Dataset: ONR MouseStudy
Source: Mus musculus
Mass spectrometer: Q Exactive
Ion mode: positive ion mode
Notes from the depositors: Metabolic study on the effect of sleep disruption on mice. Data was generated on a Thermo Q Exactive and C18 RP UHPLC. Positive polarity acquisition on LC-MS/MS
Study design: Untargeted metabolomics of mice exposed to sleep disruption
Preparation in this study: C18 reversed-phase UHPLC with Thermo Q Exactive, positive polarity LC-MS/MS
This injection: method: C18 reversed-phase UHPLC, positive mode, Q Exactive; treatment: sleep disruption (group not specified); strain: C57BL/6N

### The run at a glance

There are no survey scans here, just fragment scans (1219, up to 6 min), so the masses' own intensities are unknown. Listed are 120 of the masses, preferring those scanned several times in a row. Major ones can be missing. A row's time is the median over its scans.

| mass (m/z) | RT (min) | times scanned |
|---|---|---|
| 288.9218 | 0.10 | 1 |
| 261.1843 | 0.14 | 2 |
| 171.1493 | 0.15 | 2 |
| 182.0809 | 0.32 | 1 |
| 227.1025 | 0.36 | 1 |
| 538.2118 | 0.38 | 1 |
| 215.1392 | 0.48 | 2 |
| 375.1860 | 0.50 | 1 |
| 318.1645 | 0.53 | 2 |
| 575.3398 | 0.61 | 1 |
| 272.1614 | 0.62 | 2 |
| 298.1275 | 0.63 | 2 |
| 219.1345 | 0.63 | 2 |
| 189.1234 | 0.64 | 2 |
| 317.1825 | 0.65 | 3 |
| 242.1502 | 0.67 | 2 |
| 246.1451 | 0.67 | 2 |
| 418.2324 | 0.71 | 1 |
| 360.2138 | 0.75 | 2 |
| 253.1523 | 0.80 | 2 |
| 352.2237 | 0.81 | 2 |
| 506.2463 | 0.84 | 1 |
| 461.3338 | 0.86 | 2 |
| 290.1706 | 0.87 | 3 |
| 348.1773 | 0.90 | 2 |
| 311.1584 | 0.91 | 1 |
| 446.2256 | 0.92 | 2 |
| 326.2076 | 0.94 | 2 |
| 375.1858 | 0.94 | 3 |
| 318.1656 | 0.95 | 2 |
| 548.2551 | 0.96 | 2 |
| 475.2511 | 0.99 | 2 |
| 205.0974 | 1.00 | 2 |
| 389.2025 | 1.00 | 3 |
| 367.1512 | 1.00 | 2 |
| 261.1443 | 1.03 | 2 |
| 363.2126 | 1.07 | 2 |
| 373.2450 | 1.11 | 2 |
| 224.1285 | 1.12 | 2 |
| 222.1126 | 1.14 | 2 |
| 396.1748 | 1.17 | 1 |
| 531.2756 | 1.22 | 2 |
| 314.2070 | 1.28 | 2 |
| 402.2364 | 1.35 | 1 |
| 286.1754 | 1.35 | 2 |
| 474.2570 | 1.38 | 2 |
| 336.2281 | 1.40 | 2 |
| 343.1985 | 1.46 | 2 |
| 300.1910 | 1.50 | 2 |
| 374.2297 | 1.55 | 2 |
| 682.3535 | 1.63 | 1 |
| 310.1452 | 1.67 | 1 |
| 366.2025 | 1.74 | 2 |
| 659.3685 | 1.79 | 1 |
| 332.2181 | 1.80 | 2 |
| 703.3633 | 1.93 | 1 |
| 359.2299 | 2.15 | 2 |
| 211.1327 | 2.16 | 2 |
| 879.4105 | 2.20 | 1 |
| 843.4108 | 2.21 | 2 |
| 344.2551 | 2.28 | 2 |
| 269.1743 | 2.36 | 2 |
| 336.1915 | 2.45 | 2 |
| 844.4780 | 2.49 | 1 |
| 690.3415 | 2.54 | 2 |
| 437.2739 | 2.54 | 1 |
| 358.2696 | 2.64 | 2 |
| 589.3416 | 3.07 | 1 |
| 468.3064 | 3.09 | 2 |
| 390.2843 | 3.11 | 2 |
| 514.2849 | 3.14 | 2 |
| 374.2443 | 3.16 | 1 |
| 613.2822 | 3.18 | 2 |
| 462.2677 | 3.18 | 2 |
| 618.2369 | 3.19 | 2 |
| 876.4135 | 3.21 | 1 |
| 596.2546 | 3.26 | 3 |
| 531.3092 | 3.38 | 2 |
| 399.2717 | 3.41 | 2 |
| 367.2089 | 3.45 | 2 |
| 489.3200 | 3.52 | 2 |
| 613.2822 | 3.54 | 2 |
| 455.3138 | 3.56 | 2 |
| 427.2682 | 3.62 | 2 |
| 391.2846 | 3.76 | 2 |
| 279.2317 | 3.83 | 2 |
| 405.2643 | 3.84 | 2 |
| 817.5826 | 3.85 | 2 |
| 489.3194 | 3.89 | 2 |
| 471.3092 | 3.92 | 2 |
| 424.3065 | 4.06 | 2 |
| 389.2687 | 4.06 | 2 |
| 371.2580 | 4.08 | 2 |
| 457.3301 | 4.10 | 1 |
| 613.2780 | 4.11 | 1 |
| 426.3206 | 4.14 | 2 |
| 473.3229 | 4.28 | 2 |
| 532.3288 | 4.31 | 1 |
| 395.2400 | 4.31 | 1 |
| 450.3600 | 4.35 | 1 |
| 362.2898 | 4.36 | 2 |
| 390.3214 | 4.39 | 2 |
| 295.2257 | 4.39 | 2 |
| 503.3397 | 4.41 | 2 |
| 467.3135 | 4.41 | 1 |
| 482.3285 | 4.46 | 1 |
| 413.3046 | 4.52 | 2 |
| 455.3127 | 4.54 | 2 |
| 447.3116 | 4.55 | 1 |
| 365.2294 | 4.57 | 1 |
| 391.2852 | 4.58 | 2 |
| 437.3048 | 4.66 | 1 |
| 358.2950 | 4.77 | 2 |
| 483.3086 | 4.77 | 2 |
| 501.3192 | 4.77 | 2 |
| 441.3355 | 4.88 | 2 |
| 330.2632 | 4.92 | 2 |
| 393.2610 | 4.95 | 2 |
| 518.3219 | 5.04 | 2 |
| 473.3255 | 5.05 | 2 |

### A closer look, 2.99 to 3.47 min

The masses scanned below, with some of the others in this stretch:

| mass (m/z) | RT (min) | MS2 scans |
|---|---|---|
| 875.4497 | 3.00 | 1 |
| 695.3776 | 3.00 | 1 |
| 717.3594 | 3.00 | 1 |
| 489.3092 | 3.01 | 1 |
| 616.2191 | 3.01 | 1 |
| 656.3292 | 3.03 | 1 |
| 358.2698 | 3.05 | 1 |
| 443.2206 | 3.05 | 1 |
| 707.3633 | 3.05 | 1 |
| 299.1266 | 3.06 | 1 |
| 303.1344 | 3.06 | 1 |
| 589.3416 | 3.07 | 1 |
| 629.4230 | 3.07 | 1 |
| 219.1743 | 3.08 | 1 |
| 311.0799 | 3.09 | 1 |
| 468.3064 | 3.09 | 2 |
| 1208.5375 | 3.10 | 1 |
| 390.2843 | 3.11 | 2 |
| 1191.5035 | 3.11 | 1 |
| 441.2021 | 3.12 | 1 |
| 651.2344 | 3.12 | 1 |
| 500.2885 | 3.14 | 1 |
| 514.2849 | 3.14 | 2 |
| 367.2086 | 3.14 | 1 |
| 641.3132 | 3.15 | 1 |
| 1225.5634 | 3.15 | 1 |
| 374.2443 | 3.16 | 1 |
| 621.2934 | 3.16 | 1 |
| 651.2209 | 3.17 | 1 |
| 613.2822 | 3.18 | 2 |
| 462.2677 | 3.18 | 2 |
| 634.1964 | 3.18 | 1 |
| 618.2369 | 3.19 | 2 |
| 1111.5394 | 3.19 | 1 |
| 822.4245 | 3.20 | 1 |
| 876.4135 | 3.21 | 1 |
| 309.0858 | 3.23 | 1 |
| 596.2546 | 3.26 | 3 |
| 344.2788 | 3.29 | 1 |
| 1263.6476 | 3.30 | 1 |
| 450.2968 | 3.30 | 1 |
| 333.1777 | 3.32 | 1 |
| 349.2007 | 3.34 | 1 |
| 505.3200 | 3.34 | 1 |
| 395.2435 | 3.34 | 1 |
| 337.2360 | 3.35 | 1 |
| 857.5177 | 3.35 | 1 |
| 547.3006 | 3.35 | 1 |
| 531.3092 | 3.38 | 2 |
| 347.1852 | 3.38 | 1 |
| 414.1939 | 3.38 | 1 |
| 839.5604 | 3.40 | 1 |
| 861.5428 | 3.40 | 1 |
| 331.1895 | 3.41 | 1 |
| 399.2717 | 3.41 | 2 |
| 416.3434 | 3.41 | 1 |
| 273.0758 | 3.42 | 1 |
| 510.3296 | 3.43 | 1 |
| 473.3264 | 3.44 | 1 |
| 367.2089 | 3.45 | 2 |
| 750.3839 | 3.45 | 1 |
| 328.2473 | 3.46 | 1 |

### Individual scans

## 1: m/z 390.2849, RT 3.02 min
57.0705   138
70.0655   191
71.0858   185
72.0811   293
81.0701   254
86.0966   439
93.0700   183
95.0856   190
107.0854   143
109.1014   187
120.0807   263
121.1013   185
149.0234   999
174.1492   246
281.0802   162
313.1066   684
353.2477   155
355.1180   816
Best ion formula, uncertain: C20H40NO6+. This scan alone may not settle the call.
Assigned peaks: m/z 174.1492 C9H20NO2+ | m/z 149.0234 C8H5O3+ | m/z 121.1013 C9H13+ | m/z 109.1014 C8H13+ | m/z 107.0854 C8H11+ | m/z 95.0856 C7H11+ | m/z 93.0700 C7H9+ | m/z 81.0701 C6H9+ | m/z 71.0858 C5H11+ | m/z 57.0705 C4H9+

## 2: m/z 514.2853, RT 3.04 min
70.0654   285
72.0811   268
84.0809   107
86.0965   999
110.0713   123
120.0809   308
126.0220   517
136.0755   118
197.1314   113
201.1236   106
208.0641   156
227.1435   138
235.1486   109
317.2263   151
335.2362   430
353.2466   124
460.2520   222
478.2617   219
Ion formula C26H44NO7S+; adduct and structure open. Class: Steroids and steroid derivatives. This scan alone may not settle the call.
Assigned peaks: m/z 478.2617 C26H40NO5S+ loss of 2 H2O | m/z 460.2520 C26H38NO4S+ loss of 3 H2O | m/z 353.2466 C24H33O2+ | m/z 335.2362 C24H31O+ | m/z 317.2263 C24H29+ | m/z 235.1486 C18H19+ | m/z 227.1435 C16H19O+ | m/z 208.0641 C7H14NO4S+ | m/z 197.1314 C15H17+ | m/z 136.0755 C8H10NO+ | m/z 126.0220 C2H8NO3S+ | m/z 120.0809 C8H10N+ | m/z 86.0965 C5H12N+ | m/z 84.0809 C5H10N+ | m/z 72.0811 C4H10N+ | m/z 70.0654 C4H8N+

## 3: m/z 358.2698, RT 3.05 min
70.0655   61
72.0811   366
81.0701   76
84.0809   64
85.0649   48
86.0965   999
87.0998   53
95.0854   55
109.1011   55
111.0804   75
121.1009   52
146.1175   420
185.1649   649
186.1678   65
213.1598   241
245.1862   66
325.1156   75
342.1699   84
Ion C18H36N3O4+, likely [M+H]+ of C18H35N3O4; structure open. Class: Polypeptides.
Assigned peaks: m/z 245.1862 C12H25N2O3+ | m/z 213.1598 C11H21N2O2+ | m/z 185.1649 C10H21N2O+ | m/z 146.1175 C7H16NO2+ | m/z 121.1009 C9H13+ | m/z 111.0804 C7H11O+ | m/z 109.1011 C8H13+ | m/z 95.0854 C7H11+ | m/z 86.0965 C5H12N+ | m/z 85.0649 C5H9O+ | m/z 84.0809 C5H10N+ | m/z 81.0701 C6H9+ | m/z 72.0811 C4H10N+ | m/z 70.0655 C4H8N+

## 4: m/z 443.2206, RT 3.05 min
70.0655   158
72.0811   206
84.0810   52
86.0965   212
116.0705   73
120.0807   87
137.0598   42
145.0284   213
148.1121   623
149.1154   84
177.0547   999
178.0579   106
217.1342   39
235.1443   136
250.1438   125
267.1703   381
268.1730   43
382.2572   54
Ion formula C24H31N2O6+; adduct and structure open. Class: Cinnamic acids and derivatives.
Assigned peaks: m/z 267.1703 C14H23N2O3+ | m/z 250.1438 C14H20NO3+ | m/z 235.1443 C13H19N2O2+ | m/z 177.0547 C10H9O3+ | m/z 148.1121 C10H14N+ | m/z 145.0284 C9H5O2+ | m/z 137.0598 C8H9O2+ | m/z 120.0807 C8H10N+ | m/z 116.0705 C5H10NO2+ | m/z 86.0965 C5H12N+ | m/z 84.0810 C5H10N+ | m/z 72.0811 C4H10N+ | m/z 70.0655 C4H8N+

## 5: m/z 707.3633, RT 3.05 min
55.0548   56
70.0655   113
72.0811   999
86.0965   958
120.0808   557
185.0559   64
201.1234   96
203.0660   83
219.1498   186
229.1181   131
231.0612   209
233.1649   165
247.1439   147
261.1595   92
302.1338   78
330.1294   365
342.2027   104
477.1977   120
Ion C33H51N6O11+, likely [M+H]+ of C33H50N6O11; structure open. Class: Polypeptides.
Assigned peaks: m/z 477.1977 C22H29N4O8+ | m/z 342.2027 C16H28N3O5+ | m/z 302.1338 C12H20N3O6+ | m/z 261.1595 C15H21N2O2+ | m/z 247.1439 C14H19N2O2+ | m/z 233.1649 C14H21N2O+ | m/z 229.1181 C10H17N2O4+ | m/z 219.1498 C13H19N2O+ | m/z 203.0660 C7H11N2O5+ | m/z 201.1234 C9H17N2O3+ | m/z 120.0808 C8H10N+ | m/z 86.0965 C5H12N+ | m/z 72.0811 C4H10N+ | m/z 70.0655 C4H8N+ | m/z 55.0548 C4H7+

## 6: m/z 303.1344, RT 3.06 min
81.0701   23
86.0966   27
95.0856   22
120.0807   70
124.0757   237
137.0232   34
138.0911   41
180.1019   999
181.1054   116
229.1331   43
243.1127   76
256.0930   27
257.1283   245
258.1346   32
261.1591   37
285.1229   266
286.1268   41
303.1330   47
Ion C16H19N2O4+, likely [M+H]+ of C16H18N2O4; structure open.
Assigned peaks: m/z 303.1330 C16H19N2O4+ precursor | m/z 285.1229 C16H17N2O3+ loss of H2O | m/z 257.1283 C15H17N2O2+ loss of CH2O2 | m/z 243.1127 C14H15N2O2+ loss of C2H4O2 | m/z 229.1331 C14H17N2O+ loss of C2H2O3 | m/z 180.1019 C10H14NO2+ | m/z 138.0911 C8H12NO+ | m/z 124.0757 C7H10NO+ | m/z 120.0807 C8H10N+

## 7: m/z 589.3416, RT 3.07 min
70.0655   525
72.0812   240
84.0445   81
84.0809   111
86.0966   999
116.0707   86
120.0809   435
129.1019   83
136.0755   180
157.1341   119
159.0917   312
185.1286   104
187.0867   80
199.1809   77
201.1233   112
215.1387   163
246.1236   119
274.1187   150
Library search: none. Formula: undetermined. By mass alone: 159.0917 C10H11N2+, 157.1341 C8H17N2O+, 120.0809 C8H10N+, 116.0707 C5H10NO2+, 86.0966 C5H12N+, 84.0809 C5H10N+, 84.0445 C4H6NO+, 72.0812 C4H10N+, 70.0655 C4H8N+. Commonly read as 159.0917 (tryptophan immonium), 120.0809 (phenylalanine immonium), 86.0966 (leucine or isoleucine immonium), though other structures fit.

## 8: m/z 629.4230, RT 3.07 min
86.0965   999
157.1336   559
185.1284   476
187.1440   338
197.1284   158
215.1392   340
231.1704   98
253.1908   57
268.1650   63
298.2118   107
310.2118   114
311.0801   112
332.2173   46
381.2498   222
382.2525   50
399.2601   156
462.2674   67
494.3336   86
Ion C30H57N6O8+, likely [M+H]+ of C30H56N6O8; structure open.
Assigned peaks: m/z 494.3336 C25H44N5O5+ | m/z 399.2601 C19H35N4O5+ | m/z 332.2173 C15H30N3O5+ | m/z 310.2118 C16H28N3O3+ | m/z 298.2118 C15H28N3O3+ | m/z 268.1650 C13H22N3O3+ | m/z 253.1908 C14H25N2O2+ | m/z 231.1704 C11H23N2O3+ | m/z 215.1392 C10H19N2O3+ | m/z 197.1284 C10H17N2O2+ | m/z 187.1440 C9H19N2O2+ | m/z 185.1284 C9H17N2O2+ | m/z 157.1336 C8H17N2O+ | m/z 86.0965 C5H12N+

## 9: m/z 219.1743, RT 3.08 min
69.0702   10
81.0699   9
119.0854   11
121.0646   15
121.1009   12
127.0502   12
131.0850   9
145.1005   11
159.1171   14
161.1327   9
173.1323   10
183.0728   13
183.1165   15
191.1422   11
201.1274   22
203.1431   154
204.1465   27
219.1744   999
Ion formula C15H23O+; adduct and structure open.
Assigned peaks: m/z 219.1744 C15H23O+ precursor | m/z 203.1431 C14H19O+ loss of CH4 | m/z 191.1422 C13H19O+ loss of C2H4 | m/z 173.1323 C13H17+ loss of C2H6O | m/z 161.1327 C12H17+ loss of C3H6O | m/z 159.1171 C12H15+ loss of C3H8O | m/z 145.1005 C11H13+ loss of C4H10O | m/z 131.0850 C10H11+ loss of C5H12O | m/z 121.1009 C9H13+ loss of C6H10O | m/z 121.0646 C8H9O+ loss of C7H14 | m/z 119.0854 C9H11+ | m/z 81.0699 C6H9+ | m/z 69.0702 C5H9+

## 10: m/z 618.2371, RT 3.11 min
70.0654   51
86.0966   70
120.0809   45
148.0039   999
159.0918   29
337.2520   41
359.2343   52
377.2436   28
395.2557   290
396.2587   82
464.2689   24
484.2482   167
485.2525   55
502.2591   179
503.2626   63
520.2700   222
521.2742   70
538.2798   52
Tentatively 3-Sulfocholyltaurine, CC(CCC(=O)NCCS(=O)(=O)O)C1CCC2C3C(O)CC4CC(OS(=O)(=O)O)CCC4(C)C3CC(O)C12C or a related isomer (C26H45NO10S2, [M+Na]+). Class: Steroids and steroid derivatives.
Structure candidates for C26H45NO10S2 [M+Na]+, most likely first: 3-Sulfocholyltaurine, CC(CCC(=O)NCCS(=O)(=O)O)C1CCC2C3C(O)CC4CC(OS(=O)(=O)O)CCC4(C)C3CC(O)C12C (14%) | CC(CCC(=O)NCCS(=O)(=O)O)C1CCC2C3C(OS(=O)(=O)O)CC4CC(O)CCC4(C)C3CC(O)C12C (9%) | CC(CCC(=O)NCCS(=O)(=O)O)C1CCC2C3C(OS(=O)(=O)O)C(O)C4CC(O)CCC4(C)C3CCC12C (7%) | not listed (70%)
Assigned peaks: m/z 538.2798 C26H45NNaO7S+ loss of SO3 | m/z 520.2700 C26H43NNaO6S+ loss of H2O4S | m/z 120.0809 C8H10N+ | m/z 86.0966 C5H12N+ | m/z 70.0654 C4H8N+

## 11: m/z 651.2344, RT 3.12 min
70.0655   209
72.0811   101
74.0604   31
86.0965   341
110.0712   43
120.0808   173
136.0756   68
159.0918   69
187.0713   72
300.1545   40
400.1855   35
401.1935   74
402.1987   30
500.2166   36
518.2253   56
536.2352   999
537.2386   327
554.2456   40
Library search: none. Tentative formulas, best first: C25H39N4O16+ 0.40. By mass alone: 159.0918 C10H11N2+, 120.0808 C8H10N+, 86.0965 C5H12N+, 72.0811 C4H10N+, 70.0655 C4H8N+. Commonly read as 120.0808 (phenylalanine immonium), 86.0965 (leucine or isoleucine immonium), 70.0655 (proline immonium), though other structures fit.

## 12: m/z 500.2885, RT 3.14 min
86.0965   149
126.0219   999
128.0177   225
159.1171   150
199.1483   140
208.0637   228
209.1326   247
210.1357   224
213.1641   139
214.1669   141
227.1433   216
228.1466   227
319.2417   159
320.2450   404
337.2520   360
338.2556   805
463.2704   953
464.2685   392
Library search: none. Formula: undetermined. Mass differences fit 2 H2O to 464.2685. By mass alone: 159.1171 C12H15+, 86.0965 C5H12N+.

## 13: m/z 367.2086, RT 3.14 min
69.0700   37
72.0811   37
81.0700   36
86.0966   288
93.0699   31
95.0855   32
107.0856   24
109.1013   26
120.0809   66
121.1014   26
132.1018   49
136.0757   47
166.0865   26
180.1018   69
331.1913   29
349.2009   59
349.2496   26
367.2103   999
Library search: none. Tentative formulas, best first: C15H31N2O8+ 0.21. By mass alone: 121.1014 C9H13+, 120.0809 C8H10N+, 109.1013 C8H13+, 107.0856 C8H11+, 95.0855 C7H11+, 93.0699 C7H9+, 86.0966 C5H12N+, 81.0700 C6H9+, 72.0811 C4H10N+, 69.0700 C5H9+. Commonly read as 120.0809 (phenylalanine immonium), 86.0966 (leucine or isoleucine immonium), though other structures fit.

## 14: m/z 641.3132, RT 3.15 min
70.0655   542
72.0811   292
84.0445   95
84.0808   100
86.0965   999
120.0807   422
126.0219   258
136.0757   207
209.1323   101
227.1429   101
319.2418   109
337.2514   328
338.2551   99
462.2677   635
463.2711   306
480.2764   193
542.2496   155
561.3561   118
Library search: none. Formula: undetermined. Mass differences fit SO3 to 561.3561. By mass alone: 120.0807 C8H10N+, 86.0965 C5H12N+, 84.0808 C5H10N+, 84.0445 C4H6NO+, 72.0811 C4H10N+, 70.0655 C4H8N+. Commonly read as 120.0807 (phenylalanine immonium), 86.0965 (leucine or isoleucine immonium), 70.0655 (proline immonium), though other structures fit.

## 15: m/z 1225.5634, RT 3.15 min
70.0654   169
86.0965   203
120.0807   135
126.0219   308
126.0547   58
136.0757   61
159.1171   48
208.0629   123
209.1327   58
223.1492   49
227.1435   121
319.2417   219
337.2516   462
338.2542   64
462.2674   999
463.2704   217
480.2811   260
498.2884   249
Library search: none. Formula: undetermined. By mass alone: 120.0807 C8H10N+, 86.0965 C5H12N+, 70.0654 C4H8N+. Commonly read as 70.0654 (proline immonium), though other structures fit.

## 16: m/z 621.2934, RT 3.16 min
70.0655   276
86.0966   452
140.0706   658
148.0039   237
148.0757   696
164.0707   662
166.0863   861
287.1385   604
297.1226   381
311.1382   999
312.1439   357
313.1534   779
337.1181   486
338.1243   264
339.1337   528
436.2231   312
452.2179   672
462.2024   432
Ion C33H41N4O8+, likely [M+H]+ of C33H40N4O8; structure open. Class: Tetrapyrroles and derivatives.
Assigned peaks: m/z 462.2024 C26H28N3O5+ | m/z 452.2179 C25H30N3O5+ | m/z 436.2231 C25H30N3O4+ | m/z 339.1337 C19H19N2O4+ | m/z 338.1243 C16H20NO7+ | m/z 337.1181 C19H17N2O4+ | m/z 313.1534 C18H21N2O3+ | m/z 311.1382 C18H19N2O3+ | m/z 297.1226 C17H17N2O3+ | m/z 287.1385 C16H19N2O3+ | m/z 166.0863 C9H12NO2+ | m/z 164.0707 C9H10NO2+ | m/z 148.0757 C9H10NO+ | m/z 140.0706 C7H10NO2+ | m/z 86.0966 C5H12N+ | m/z 70.0655 C4H8N+

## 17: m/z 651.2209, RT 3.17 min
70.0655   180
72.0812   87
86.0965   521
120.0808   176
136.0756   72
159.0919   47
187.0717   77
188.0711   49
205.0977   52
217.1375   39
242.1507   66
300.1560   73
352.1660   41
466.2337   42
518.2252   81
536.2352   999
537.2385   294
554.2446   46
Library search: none. Formula: undetermined. By mass alone: 120.0808 C8H10N+, 86.0965 C5H12N+, 72.0812 C4H10N+, 70.0655 C4H8N+. Commonly read as 120.0808 (phenylalanine immonium), 86.0965 (leucine or isoleucine immonium), 70.0655 (proline immonium), though other structures fit.

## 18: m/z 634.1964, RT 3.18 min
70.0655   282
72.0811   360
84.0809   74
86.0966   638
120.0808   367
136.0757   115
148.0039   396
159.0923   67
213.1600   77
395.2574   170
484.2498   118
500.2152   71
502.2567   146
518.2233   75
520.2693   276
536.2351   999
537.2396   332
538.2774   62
Best ion formula, uncertain: C34H28N5O8+. This ion alone may not settle the call.
Assigned peaks: m/z 159.0923 C10H11N2+ | m/z 136.0757 C8H10NO+ | m/z 120.0808 C8H10N+ | m/z 86.0966 C5H12N+ | m/z 84.0809 C5H10N+ | m/z 72.0811 C4H10N+ | m/z 70.0655 C4H8N+

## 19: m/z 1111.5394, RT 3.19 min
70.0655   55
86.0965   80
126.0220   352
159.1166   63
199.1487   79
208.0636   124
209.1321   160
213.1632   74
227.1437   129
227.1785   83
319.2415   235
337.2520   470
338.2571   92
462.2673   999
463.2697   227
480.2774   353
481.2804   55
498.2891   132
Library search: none. Formula: undetermined. By mass alone: 159.1166 C12H15+, 86.0965 C5H12N+, 70.0655 C4H8N+.

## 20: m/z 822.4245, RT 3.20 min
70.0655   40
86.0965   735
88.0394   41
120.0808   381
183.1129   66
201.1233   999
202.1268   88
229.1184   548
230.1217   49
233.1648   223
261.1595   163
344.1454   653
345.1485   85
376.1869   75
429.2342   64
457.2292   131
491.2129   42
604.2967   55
Ion C38H60N7O13+, likely [M+H]+ of C38H59N7O13; structure open. Class: Polypeptides.
Assigned peaks: m/z 261.1595 C15H21N2O2+ | m/z 233.1648 C14H21N2O+ | m/z 201.1233 C9H17N2O3+ | m/z 183.1129 C9H15N2O2+ | m/z 120.0808 C8H10N+ | m/z 88.0394 C3H6NO2+ | m/z 86.0965 C5H12N+ | m/z 70.0655 C4H8N+

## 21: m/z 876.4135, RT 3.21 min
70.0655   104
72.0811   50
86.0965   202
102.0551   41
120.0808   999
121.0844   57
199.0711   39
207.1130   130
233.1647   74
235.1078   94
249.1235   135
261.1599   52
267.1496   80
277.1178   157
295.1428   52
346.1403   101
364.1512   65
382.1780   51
Ion formula C44H58N7O12+; adduct and structure open.
Assigned peaks: m/z 277.1178 C14H17N2O4+ | m/z 267.1496 C17H19N2O+ | m/z 261.1599 C15H21N2O2+ | m/z 249.1235 C13H17N2O3+ | m/z 235.1078 C12H15N2O3+ | m/z 233.1647 C14H21N2O+ | m/z 207.1130 C11H15N2O2+ | m/z 120.0808 C8H10N+ | m/z 102.0551 C4H8NO2+ | m/z 86.0965 C5H12N+ | m/z 72.0811 C4H10N+ | m/z 70.0655 C4H8N+

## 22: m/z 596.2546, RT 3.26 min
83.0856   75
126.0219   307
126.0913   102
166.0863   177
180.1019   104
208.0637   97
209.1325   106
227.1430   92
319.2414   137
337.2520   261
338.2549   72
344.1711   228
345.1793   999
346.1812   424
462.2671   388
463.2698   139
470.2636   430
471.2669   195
Appears at about the same time as scan 10, and the two masses fit one molecule, C26H45NO10S2, as [M+Na]+ there and [M+H]+ here. Tentatively 3-Sulfocholyltaurine, CC(CCC(=O)NCCS(=O)(=O)O)C1CCC2C3C(O)CC4CC(OS(=O)(=O)O)CCC4(C)C3CC(O)C12C or a related isomer (C26H45NO10S2, [M+H]+). Class: Steroids and steroid derivatives.
Structure candidates for C26H45NO10S2 [M+H]+, most likely first: 3-Sulfocholyltaurine, CC(CCC(=O)NCCS(=O)(=O)O)C1CCC2C3C(O)CC4CC(OS(=O)(=O)O)CCC4(C)C3CC(O)C12C (14%) | CC(CCC(=O)NCCS(=O)(=O)O)C1CCC2C3C(OS(=O)(=O)O)CC4CC(O)CCC4(C)C3CC(O)C12C (6%) | CC(CCC(=O)NCCS(=O)(=O)O)C1CCC2C3C(OS(=O)(=O)O)C(O)C4CC(O)CCC4(C)C3CCC12C (3%) | not listed (77%)
Assigned peaks: m/z 462.2671 C22H40NO9+ | m/z 337.2520 C24H33O+ | m/z 319.2414 C24H31+ | m/z 227.1430 C16H19O+ | m/z 209.1325 C16H17+ | m/z 208.0637 C7H14NO4S+ | m/z 180.1019 C10H14NO2+ | m/z 166.0863 C9H12NO2+ | m/z 126.0913 C7H12NO+ | m/z 126.0219 C2H8NO3S+ | m/z 83.0856 C6H11+

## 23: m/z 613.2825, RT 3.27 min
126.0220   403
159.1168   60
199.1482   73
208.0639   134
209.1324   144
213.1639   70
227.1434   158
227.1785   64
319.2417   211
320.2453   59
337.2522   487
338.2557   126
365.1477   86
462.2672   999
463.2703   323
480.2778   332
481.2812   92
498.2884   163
Appears at about the same time as scan 10, and the two masses fit one molecule, C26H45NO10S2, as [M+Na]+ there and [M+NH4]+ here. Tentatively 3-Sulfocholyltaurine, CC(CCC(=O)NCCS(=O)(=O)O)C1CCC2C3C(O)CC4CC(OS(=O)(=O)O)CCC4(C)C3CC(O)C12C or a related isomer (C26H45NO10S2, [M+NH4]+). Class: Steroids and steroid derivatives.
Structure candidates for C26H45NO10S2 [M+NH4]+, most likely first: 3-Sulfocholyltaurine, CC(CCC(=O)NCCS(=O)(=O)O)C1CCC2C3C(O)CC4CC(OS(=O)(=O)O)CCC4(C)C3CC(O)C12C (28%) | CC(CCC(=O)NCCS(=O)(=O)O)C1CCC2C3C(OS(=O)(=O)O)CC4CC(O)CCC4(C)C3CC(O)C12C (14%) | CC(CCC(=O)NCCS(=O)(=O)O)C1CCC2C3C(O)CC4CC(O)CCC4(C)C3CC(OS(=O)(=O)O)C12C (in silico) (3%) | not listed (55%)
Assigned peaks: m/z 480.2778 C22H42NO10+ | m/z 462.2672 C22H40NO9+ | m/z 227.1785 C17H23+ | m/z 227.1434 C16H19O+ | m/z 213.1639 C16H21+ | m/z 208.0639 C7H14NO4S+ | m/z 199.1482 C15H19+ | m/z 159.1168 C12H15+ | m/z 126.0220 C2H8NO3S+

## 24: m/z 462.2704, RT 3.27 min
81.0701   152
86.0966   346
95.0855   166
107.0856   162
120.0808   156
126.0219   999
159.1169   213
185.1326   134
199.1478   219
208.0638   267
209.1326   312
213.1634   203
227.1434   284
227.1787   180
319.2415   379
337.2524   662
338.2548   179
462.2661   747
Best ion formula, uncertain: C26H40NO4S+.
Assigned peaks: m/z 462.2661 C26H40NO4S+ precursor | m/z 337.2524 C24H33O+ | m/z 319.2415 C24H31+ | m/z 227.1787 C17H23+ | m/z 227.1434 C16H19O+ | m/z 213.1634 C16H21+ | m/z 209.1326 C16H17+ | m/z 208.0638 C7H14NO4S+ | m/z 199.1478 C15H19+ | m/z 185.1326 C14H17+ | m/z 159.1169 C12H15+ | m/z 126.0219 C2H8NO3S+ | m/z 120.0808 C8H10N+ | m/z 107.0856 C8H11+ | m/z 95.0855 C7H11+ | m/z 86.0966 C5H12N+ | m/z 81.0701 C6H9+

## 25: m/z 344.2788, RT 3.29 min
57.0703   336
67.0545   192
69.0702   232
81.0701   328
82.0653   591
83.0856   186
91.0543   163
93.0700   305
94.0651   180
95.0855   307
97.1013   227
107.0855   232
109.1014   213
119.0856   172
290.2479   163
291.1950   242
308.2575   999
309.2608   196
Ion formula C19H38NO4+; adduct and structure open.
Assigned peaks: m/z 308.2575 C19H34NO2+ loss of 2 H2O | m/z 290.2479 C19H32NO+ loss of 3 H2O | m/z 119.0856 C9H11+ | m/z 109.1014 C8H13+ | m/z 107.0855 C8H11+ | m/z 97.1013 C7H13+ | m/z 95.0855 C7H11+ | m/z 94.0651 C6H8N+ | m/z 93.0700 C7H9+ | m/z 91.0543 C7H7+ | m/z 83.0856 C6H11+ | m/z 82.0653 C5H8N+ | m/z 81.0701 C6H9+ | m/z 69.0702 C5H9+ | m/z 67.0545 C5H7+ | m/z 57.0703 C4H9+

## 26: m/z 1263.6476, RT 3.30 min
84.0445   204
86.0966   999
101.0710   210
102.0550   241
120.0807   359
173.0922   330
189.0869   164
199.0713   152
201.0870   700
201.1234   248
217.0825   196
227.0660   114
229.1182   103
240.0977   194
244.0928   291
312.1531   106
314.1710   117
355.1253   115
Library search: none. Formula: undetermined. By mass alone: 120.0807 C8H10N+, 102.0550 C4H8NO2+, 101.0710 C4H9N2O+, 86.0966 C5H12N+, 84.0445 C4H6NO+. Commonly read as 120.0807 (phenylalanine immonium), 86.0966 (leucine or isoleucine immonium), 84.0445 (glutamate or glutamine fragment), though other structures fit.

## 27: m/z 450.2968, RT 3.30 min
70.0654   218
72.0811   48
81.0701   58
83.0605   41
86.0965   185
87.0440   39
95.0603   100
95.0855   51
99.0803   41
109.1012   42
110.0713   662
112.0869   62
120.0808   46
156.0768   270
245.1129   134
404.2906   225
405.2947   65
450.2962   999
Best ion formula, uncertain: C24H40N3O5+.
Assigned peaks: m/z 450.2962 C24H40N3O5+ precursor | m/z 404.2906 C23H38N3O3+ loss of CH2O2 | m/z 245.1129 C10H17N2O5+ | m/z 156.0768 C6H10N3O2+ | m/z 120.0808 C8H10N+ | m/z 112.0869 C5H10N3+ | m/z 110.0713 C5H8N3+ | m/z 109.1012 C8H13+ | m/z 99.0803 C6H11O+ | m/z 95.0855 C7H11+ | m/z 95.0603 C5H7N2+ | m/z 87.0440 C4H7O2+ | m/z 86.0965 C5H12N+ | m/z 83.0605 C4H7N2+ | m/z 81.0701 C6H9+ | m/z 72.0811 C4H10N+ | m/z 70.0654 C4H8N+

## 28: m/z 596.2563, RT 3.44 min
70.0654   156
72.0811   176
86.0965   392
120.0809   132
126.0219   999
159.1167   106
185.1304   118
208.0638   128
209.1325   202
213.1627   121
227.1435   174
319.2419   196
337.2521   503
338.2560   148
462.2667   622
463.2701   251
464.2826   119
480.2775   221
This mass peaks at the same time as that of scan 10, and the two masses fit one molecule, C26H45NO10S2, as [M+Na]+ there and [M+H]+ here. Tentatively 3-Sulfocholyltaurine, CC(CCC(=O)NCCS(=O)(=O)O)C1CCC2C3C(O)CC4CC(OS(=O)(=O)O)CCC4(C)C3CC(O)C12C or a related isomer (C26H45NO10S2, [M+H]+).
Structure candidates for C26H45NO10S2 [M+H]+, most likely first: 3-Sulfocholyltaurine, CC(CCC(=O)NCCS(=O)(=O)O)C1CCC2C3C(O)CC4CC(OS(=O)(=O)O)CCC4(C)C3CC(O)C12C (14%) | not listed (86%)
Assigned peaks: m/z 480.2775 C22H42NO10+ | m/z 337.2521 C24H33O+ | m/z 319.2419 C24H31+ | m/z 227.1435 C16H19O+ | m/z 213.1627 C16H21+ | m/z 209.1325 C16H17+ | m/z 208.0638 C7H14NO4S+ | m/z 159.1167 C12H15+ | m/z 126.0219 C2H8NO3S+ | m/z 120.0809 C8H10N+ | m/z 86.0965 C5H12N+ | m/z 72.0811 C4H10N+ | m/z 70.0654 C4H8N+

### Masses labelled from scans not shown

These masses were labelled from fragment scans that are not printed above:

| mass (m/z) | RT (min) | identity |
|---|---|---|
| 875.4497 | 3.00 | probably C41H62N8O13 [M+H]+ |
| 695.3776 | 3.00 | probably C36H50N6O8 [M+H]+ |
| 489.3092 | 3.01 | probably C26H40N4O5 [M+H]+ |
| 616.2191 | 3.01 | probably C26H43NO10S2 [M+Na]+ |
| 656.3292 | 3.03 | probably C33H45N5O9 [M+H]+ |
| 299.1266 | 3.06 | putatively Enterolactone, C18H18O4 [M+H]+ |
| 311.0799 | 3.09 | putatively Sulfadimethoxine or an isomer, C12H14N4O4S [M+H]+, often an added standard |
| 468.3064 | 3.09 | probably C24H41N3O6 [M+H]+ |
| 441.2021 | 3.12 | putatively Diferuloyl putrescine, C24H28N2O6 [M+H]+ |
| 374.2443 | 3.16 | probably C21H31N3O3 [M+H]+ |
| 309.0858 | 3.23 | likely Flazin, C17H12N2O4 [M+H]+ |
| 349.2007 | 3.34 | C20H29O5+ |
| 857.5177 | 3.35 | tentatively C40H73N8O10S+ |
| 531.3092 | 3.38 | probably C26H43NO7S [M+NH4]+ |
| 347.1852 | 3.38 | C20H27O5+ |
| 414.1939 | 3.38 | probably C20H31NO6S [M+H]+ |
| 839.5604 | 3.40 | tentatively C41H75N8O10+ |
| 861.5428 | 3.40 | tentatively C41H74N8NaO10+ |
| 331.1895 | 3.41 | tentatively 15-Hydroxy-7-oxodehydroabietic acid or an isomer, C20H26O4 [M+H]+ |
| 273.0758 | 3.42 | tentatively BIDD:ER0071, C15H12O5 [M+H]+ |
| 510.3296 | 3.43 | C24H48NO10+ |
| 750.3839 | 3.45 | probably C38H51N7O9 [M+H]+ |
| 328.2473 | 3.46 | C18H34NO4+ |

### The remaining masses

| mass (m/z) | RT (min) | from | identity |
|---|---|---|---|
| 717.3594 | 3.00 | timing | probably [M+Na]+ of the molecule that gives 695.3776 (C36H50N6O8) |
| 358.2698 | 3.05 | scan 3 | probably C18H35N3O4 [M+H]+ |
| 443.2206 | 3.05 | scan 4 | C24H31N2O6+ |
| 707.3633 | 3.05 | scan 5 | probably C33H50N6O11 [M+H]+ |
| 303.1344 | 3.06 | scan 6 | probably C16H18N2O4 [M+H]+ |
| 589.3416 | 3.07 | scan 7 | unknown |
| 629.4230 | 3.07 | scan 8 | probably C30H56N6O8 [M+H]+ |
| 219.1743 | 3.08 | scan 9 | C15H23O+ |
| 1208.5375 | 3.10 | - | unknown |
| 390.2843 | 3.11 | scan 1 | tentatively C20H40NO6+ |
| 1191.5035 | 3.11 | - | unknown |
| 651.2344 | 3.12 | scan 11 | unknown |
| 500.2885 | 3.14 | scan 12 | unknown |
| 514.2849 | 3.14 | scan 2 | probably C26H44NO7S+ |
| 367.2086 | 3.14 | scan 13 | unknown |
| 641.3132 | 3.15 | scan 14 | unknown |
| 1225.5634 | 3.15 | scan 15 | unknown |
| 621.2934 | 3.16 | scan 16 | probably C33H40N4O8 [M+H]+ |
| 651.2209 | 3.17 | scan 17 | unknown |
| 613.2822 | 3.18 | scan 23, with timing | probably [M+NH4]+ of the molecule that gives 596.2546 (tentatively 3-Sulfocholyltaurine or an isomer) |
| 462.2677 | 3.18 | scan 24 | tentatively C26H40NO4S+ |
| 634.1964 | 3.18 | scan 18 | tentatively C34H28N5O8+ |
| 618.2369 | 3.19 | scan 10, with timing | probably [M+Na]+ of the molecule that gives 596.2546 (tentatively 3-Sulfocholyltaurine or an isomer) |
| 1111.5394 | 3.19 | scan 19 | unknown |
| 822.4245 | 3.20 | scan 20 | probably C38H59N7O13 [M+H]+ |
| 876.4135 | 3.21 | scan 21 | C44H58N7O12+ |
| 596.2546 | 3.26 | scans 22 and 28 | tentatively 3-Sulfocholyltaurine or an isomer, C26H45NO10S2 [M+H]+ |
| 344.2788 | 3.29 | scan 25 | C19H38NO4+ |
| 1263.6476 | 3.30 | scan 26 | unknown |
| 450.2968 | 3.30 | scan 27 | tentatively C24H40N3O5+ |
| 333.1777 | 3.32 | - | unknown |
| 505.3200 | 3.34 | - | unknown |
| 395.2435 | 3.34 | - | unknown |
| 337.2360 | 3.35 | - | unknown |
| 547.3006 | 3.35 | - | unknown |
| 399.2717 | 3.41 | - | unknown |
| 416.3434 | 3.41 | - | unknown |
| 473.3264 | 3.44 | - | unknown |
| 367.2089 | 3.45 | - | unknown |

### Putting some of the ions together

- At 3.00 min, 2 masses probably come from one molecule, C36H50N6O8: 695.3776 [M+H]+ and 717.3594 [M+Na]+.
- At 3.26 min, 3 masses probably come from one molecule, tentatively 3-Sulfocholyltaurine or an isomer (C26H45NO10S2): 596.2546 [M+H]+, 618.2369 [M+Na]+ and 613.2822 [M+NH4]+.